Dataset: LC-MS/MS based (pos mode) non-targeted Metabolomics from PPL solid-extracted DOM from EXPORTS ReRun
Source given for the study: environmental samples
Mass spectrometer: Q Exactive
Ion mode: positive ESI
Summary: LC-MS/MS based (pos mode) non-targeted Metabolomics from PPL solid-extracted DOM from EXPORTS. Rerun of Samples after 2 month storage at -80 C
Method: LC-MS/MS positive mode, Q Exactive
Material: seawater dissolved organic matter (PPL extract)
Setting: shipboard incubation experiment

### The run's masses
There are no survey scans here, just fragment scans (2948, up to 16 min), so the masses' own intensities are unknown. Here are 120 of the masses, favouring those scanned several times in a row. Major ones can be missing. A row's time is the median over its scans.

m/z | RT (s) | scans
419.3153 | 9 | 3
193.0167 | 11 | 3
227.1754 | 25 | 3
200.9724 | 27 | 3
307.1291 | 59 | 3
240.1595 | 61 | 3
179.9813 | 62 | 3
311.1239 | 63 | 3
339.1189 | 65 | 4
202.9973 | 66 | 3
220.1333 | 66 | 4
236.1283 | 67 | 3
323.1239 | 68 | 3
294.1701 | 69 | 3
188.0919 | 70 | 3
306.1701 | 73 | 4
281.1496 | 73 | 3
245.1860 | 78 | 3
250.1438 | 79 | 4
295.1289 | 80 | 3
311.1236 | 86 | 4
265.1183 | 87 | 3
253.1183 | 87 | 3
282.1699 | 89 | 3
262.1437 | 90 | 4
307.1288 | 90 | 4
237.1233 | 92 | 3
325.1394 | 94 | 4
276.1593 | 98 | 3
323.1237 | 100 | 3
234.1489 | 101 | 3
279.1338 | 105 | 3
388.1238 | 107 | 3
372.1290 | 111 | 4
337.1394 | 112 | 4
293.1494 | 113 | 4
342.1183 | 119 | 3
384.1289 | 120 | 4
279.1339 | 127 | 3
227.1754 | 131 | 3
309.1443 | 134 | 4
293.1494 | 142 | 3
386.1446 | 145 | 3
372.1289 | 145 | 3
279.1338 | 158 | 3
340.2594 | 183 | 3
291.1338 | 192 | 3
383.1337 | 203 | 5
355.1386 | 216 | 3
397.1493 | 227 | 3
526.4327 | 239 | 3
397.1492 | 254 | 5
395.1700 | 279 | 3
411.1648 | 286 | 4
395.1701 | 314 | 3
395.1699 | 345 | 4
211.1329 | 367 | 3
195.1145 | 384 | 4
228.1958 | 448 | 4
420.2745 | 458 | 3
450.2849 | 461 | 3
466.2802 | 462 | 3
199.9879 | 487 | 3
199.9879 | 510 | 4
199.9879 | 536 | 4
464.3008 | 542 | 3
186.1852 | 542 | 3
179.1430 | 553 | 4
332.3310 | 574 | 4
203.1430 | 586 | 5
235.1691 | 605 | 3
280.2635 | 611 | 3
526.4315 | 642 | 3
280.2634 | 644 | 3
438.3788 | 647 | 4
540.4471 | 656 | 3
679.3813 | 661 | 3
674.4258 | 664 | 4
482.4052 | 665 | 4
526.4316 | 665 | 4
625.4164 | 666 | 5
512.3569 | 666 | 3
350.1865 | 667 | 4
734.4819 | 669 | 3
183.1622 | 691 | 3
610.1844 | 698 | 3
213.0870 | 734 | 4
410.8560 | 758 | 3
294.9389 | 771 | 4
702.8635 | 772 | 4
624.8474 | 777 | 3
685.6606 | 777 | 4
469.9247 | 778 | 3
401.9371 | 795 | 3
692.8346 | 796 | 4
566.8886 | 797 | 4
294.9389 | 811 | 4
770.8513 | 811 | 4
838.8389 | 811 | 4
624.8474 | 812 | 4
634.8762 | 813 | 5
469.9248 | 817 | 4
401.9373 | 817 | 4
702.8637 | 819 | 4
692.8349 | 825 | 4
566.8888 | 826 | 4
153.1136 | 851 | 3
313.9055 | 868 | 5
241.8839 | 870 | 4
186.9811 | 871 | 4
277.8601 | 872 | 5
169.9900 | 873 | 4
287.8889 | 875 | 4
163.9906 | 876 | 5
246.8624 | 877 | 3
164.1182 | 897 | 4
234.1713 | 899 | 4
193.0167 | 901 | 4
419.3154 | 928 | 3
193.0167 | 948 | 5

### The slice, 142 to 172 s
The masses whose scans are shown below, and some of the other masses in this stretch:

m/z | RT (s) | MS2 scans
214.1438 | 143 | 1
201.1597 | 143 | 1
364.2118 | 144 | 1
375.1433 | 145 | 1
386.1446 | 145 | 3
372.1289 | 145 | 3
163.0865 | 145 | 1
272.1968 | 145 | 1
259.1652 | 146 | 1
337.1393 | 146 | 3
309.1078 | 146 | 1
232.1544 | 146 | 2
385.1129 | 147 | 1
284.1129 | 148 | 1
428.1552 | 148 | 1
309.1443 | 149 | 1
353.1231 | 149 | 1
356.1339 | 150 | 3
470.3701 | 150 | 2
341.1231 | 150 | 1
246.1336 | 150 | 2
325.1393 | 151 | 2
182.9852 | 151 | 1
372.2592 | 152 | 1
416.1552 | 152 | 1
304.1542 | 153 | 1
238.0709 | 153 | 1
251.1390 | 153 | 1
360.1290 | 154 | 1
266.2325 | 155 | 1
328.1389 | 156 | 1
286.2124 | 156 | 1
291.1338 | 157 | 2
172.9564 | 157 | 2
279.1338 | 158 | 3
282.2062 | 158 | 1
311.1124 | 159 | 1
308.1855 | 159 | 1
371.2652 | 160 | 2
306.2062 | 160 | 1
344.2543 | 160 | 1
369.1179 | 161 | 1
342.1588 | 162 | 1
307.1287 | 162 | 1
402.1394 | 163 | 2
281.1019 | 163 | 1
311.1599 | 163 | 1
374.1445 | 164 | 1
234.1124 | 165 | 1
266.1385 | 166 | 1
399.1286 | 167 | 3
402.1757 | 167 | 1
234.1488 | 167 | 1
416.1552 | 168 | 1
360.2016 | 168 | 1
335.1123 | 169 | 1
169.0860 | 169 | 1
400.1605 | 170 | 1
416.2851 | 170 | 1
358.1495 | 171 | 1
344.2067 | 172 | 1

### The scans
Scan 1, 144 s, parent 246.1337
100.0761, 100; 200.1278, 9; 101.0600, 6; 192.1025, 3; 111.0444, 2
C11H20NO5+; most likely C11H19NO5 as [M+H]+. No structure assigned. (p = 1.00).
Ranked candidates for C11H19NO5 [M+H]+:
  O=C(O)CCCCNC(=O)CCCCC(=O)O (in silico) (0.15)
  6-[(3-hydroxyoxolan-3-yl)methylamino]-6-oxohexanoic acid, O=C(O)CCCCC(=O)NCC1(O)CCOC1 (0.03)
  not listed (0.82)

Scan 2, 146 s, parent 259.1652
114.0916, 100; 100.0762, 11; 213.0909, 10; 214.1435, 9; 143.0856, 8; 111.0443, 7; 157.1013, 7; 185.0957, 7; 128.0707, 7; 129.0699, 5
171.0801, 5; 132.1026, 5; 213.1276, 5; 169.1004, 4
C12H23N2O4+; most likely C12H22N2O4 as [M+H]+. No structure assigned. (p = 0.87)

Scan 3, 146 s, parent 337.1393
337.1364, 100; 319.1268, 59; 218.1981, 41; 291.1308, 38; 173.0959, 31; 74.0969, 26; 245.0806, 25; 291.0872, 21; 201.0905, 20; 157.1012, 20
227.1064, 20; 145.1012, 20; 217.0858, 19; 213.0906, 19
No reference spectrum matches. No formula scored well. Small ions: 157.1012 C12H13+, 145.1012 C11H13+, 74.0969 C4H12N+.

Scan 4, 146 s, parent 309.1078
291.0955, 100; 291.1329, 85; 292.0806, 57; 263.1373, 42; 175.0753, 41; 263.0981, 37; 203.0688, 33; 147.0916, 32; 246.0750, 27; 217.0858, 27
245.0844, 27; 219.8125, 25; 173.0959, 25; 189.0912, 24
Best ion formula, uncertain: C14H17N2O6+. A better scan would help confirm this.

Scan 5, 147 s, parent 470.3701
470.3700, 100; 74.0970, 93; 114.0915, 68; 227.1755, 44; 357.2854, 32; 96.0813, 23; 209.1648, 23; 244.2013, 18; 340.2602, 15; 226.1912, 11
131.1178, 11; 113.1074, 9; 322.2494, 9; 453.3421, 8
Assigned product ions: 227.1755 C12H23N2O2+, 114.0915 C6H12NO+, 74.0970 C4H12N+. C24H48N5O4+; most likely C24H47N5O4 as [M+H]+. No structure assigned. (p = 0.83).
Ranked candidates for C24H47N5O4 [M+H]+:
  NCCCCCC(=O)NCCCCCC(=O)NCCCCCC(=O)NCCCCCC(N)=O (in silico) (0.15)
  not listed (0.85)

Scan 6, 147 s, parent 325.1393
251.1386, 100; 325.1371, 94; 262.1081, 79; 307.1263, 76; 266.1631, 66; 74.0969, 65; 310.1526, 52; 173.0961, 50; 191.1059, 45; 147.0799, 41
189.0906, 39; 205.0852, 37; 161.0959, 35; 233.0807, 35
Best ion formula, uncertain: C15H21N2O6+. (p = 0.59)

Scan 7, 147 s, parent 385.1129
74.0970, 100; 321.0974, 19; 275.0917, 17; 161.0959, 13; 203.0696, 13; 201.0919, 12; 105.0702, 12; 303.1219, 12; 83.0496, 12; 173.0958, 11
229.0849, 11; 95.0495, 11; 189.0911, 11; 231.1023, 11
C17H21O10+; most likely C17H20O10 as [M+H]+. No structure assigned. A better scan would help confirm this. (p = 0.79)

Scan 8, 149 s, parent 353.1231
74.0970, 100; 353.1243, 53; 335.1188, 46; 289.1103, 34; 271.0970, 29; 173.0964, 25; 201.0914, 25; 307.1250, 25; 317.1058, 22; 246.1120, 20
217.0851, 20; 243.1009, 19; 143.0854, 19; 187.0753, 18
Ion formula C17H21O8+; adduct and structure open. A better scan would help confirm this.

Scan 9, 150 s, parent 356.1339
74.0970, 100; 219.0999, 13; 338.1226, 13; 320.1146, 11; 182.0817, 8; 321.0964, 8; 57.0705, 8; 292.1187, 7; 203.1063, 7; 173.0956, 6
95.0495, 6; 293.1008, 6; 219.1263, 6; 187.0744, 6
Ion formula C16H22NO8+; adduct and structure open. (p = 0.98)

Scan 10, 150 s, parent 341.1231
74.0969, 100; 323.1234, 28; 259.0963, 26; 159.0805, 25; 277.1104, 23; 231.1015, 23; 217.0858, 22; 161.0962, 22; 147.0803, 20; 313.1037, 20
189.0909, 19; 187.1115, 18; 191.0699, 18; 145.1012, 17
Fragment formulas: 259.0963 C15H15O4+, 159.0805 C11H11O+. Best ion formula, uncertain: C16H21O8+. (p = 0.65)

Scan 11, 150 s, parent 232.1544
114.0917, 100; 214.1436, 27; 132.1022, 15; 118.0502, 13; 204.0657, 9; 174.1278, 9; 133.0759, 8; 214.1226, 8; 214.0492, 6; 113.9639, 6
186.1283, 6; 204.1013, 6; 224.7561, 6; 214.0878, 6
Ion formula C11H22NO4+; adduct and structure open. A better scan would help confirm this. (p = 0.97)

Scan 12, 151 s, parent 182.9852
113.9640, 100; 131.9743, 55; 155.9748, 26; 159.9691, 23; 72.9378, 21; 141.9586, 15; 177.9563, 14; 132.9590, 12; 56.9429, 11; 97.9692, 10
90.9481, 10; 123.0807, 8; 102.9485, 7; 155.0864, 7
Likely inorganic or metal-containing ion. (p = 0.80)

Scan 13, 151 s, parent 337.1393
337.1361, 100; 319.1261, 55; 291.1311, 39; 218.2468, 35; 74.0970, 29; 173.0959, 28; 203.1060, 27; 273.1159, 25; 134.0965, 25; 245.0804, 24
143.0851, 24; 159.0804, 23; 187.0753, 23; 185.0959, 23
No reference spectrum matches. No formula scored well. Small ions: 159.0804 C11H11O+, 134.0965 C9H12N+, 74.0970 C4H12N+.

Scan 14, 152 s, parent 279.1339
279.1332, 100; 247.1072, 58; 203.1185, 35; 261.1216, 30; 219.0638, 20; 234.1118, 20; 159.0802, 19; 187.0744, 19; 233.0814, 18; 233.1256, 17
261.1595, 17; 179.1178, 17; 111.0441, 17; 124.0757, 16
Best ion formula, uncertain: C14H19N2O4+. (p = 0.79)

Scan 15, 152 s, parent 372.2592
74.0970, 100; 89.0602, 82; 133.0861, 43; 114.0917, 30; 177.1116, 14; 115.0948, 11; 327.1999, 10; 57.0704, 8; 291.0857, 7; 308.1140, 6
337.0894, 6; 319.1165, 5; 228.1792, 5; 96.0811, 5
Best ion formula, uncertain: C16H38NO8+. (p = 0.64)

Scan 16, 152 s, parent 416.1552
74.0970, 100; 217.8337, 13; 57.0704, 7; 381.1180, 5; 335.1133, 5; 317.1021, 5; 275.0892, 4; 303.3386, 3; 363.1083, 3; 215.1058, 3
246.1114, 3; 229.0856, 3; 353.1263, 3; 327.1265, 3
Best ion formula, uncertain: C18H26NO10+. This ion alone may not settle the call. (p = 0.72)

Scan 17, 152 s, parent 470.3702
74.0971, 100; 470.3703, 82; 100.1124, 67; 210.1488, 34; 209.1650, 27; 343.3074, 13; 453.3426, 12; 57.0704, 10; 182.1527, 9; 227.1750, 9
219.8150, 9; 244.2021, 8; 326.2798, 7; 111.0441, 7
Fragments: 210.1488 C12H20NO2+, 100.1124 C6H14N+, 74.0971 C4H12N+. C24H48N5O4+; most likely C24H47N5O4 as [M+H]+. No structure assigned. (p = 0.86)

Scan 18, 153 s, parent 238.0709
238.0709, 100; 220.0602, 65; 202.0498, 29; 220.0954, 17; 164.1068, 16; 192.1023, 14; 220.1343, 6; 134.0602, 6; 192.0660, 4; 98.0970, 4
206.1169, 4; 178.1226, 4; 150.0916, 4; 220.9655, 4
Fragments: 220.0602 C11H10NO4+, 202.0498 C11H8NO3+, 134.0602 C8H8NO+. Best ion formula, uncertain: C11H12NO5+. (p = 0.65)

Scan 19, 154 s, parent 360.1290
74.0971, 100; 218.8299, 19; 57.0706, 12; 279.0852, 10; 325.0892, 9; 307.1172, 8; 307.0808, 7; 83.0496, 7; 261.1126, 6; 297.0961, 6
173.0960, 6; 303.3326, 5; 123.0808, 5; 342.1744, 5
Best ion formula, uncertain: C15H22NO9+. (p = 0.80)

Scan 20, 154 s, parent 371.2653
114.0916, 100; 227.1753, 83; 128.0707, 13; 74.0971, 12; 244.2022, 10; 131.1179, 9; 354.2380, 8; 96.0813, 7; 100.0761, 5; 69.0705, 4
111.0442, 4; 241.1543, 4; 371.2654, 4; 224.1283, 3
Assigned ions: 244.2022 C12H26N3O2+, 227.1753 C12H23N2O2+, 131.1179 C6H15N2O+, 128.0707 C6H10NO2+, 114.0916 C6H12NO+, 74.0971 C4H12N+. C18H35N4O4+; most likely C18H34N4O4 as [M+H]+. No structure assigned. (p = 0.94).
Ranked candidates for C18H34N4O4 [M+H]+:
  NC(=O)CCCCCNC(=O)CCCCC(=O)NCCCCCC(N)=O (in silico) (0.07)
  NC(=O)CCCCCNC(=O)CCCCCNC(=O)CCCCC(N)=O (in silico) (0.04)
  not listed (0.89)

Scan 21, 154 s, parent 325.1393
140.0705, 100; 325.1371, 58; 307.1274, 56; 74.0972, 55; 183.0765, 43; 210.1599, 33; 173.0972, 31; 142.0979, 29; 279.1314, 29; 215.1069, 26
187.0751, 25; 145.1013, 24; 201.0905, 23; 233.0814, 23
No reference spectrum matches. No formula scored well. Small ions: 145.1013 C11H13+, 142.0979 C6H12N3O+.

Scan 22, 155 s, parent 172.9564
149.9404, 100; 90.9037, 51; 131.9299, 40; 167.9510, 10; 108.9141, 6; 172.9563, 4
Likely inorganic or metal-containing ion. (p = 0.80)

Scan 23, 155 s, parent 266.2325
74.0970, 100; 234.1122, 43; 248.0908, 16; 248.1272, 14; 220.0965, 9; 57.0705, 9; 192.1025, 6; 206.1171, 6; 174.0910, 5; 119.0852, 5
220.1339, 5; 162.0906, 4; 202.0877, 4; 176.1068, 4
Best ion formula, uncertain: C13H32NO4+. This spectrum alone may not be enough to confirm it. (p = 0.68)

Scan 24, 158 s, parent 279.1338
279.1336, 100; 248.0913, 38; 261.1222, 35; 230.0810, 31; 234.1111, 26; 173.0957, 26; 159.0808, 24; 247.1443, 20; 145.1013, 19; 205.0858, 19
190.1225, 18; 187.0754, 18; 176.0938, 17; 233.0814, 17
Best ion formula, uncertain: C14H19N2O4+. (p = 0.79)

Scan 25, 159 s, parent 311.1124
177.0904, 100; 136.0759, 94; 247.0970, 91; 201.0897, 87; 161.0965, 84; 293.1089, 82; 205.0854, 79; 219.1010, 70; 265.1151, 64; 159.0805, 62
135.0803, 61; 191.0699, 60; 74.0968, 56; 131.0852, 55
Fragments: 247.0970 C14H15O4+, 161.0965 C11H13O+, 159.0805 C11H11O+, 135.0803 C9H11O+. C15H19O7+; most likely C15H18O7 as [M+H]+. No structure assigned. (p = 0.93)

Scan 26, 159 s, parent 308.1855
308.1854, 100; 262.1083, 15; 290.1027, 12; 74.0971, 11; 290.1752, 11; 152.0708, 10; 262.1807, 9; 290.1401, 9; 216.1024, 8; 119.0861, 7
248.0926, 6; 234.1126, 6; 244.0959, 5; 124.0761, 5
C17H26NO4+; most likely C17H25NO4 as [M+H]+. No structure assigned. (p = 0.72)

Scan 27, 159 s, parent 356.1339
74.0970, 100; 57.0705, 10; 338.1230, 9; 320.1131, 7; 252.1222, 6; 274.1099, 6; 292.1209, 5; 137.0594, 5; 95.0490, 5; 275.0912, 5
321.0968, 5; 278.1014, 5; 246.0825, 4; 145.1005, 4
Ion formula C16H22NO8+; adduct and structure open. (p = 0.98)

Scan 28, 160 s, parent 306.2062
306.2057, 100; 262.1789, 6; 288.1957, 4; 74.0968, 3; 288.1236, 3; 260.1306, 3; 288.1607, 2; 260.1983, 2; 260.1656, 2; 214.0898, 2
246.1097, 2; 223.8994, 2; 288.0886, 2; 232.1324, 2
Fragments: 288.1957 C18H26NO2+, 260.1656 C16H22NO2+, 74.0968 C4H12N+. Ion formula C18H28NO3+; adduct and structure open.

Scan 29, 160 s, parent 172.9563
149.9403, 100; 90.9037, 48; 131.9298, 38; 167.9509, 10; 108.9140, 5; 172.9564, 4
Likely inorganic or metal-containing ion. (p = 0.80)

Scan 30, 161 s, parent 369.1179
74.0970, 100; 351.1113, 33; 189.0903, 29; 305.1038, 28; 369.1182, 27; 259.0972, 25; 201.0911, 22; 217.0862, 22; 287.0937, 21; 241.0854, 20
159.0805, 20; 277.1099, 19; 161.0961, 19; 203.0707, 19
C17H21O9+; most likely C17H20O9 as [M+H]+. No structure assigned. (p = 0.84)

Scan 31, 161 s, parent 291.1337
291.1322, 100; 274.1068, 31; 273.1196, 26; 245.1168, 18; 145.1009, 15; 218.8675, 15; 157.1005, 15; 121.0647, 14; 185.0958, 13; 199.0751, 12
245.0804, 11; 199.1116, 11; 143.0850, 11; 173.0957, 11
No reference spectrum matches. No formula scored well. Precursor loses NH3 to 274.1068. Small ions: 121.0647 C8H9O+.

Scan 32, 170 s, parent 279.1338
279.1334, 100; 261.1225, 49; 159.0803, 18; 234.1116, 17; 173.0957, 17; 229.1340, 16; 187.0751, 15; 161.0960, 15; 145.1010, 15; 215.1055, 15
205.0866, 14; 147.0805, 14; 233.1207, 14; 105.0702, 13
C14H19N2O4+; most likely C14H18N2O4 as [M+H]+. No structure assigned. A better scan would help confirm this. (p = 0.72)

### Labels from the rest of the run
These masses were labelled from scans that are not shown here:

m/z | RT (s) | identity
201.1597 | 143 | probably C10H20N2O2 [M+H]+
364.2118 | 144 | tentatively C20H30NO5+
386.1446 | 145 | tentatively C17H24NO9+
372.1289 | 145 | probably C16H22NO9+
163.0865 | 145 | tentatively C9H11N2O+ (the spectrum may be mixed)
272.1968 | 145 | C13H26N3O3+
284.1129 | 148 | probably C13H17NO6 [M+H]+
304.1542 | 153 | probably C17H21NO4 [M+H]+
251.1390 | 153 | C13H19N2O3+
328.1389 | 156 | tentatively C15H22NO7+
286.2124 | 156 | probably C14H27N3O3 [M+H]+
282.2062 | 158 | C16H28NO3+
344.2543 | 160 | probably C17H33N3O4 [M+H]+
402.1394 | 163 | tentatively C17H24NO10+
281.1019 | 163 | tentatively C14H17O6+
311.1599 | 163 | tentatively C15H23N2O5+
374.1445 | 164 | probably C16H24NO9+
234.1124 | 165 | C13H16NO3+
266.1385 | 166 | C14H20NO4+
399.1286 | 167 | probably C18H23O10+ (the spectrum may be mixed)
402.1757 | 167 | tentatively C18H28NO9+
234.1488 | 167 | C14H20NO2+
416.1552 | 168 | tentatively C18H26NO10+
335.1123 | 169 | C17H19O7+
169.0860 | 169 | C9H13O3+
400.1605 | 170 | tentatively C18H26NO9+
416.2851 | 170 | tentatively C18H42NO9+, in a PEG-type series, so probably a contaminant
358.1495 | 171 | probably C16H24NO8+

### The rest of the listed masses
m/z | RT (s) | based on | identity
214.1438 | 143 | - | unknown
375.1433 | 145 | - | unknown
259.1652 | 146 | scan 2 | probably C12H22N2O4 [M+H]+
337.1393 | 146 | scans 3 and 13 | unknown
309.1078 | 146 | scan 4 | tentatively C14H17N2O6+
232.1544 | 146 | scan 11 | probably C11H22NO4+
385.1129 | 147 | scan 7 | probably C17H20O10 [M+H]+
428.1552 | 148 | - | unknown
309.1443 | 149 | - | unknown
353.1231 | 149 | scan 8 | probably C17H21O8+
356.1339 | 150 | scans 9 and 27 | C16H22NO8+
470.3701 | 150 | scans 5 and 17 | probably C24H47N5O4 [M+H]+
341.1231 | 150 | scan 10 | tentatively C16H21O8+
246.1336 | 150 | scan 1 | probably C11H19NO5 [M+H]+
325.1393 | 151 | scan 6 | tentatively C15H21N2O6+
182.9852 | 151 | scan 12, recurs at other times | probably an inorganic or metal-containing ion (perhaps background, or a peak's tail)
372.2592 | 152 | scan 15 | tentatively C16H38NO8+, in a PEG-type series, so probably a contaminant
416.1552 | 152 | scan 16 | tentatively C18H26NO10+
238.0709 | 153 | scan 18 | tentatively C11H12NO5+
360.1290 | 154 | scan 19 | tentatively C15H22NO9+
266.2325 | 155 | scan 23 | tentatively C13H32NO4+
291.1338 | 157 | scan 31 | unknown
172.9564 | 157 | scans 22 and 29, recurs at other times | probably an inorganic or metal-containing ion (perhaps background, or a peak's tail)
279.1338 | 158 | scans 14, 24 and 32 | probably C14H18N2O4 [M+H]+
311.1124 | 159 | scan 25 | probably C15H18O7 [M+H]+
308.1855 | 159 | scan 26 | probably C17H25NO4 [M+H]+
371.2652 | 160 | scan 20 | probably C18H34N4O4 [M+H]+
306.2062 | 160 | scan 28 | probably C18H28NO3+
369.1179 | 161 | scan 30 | probably C17H20O9 [M+H]+
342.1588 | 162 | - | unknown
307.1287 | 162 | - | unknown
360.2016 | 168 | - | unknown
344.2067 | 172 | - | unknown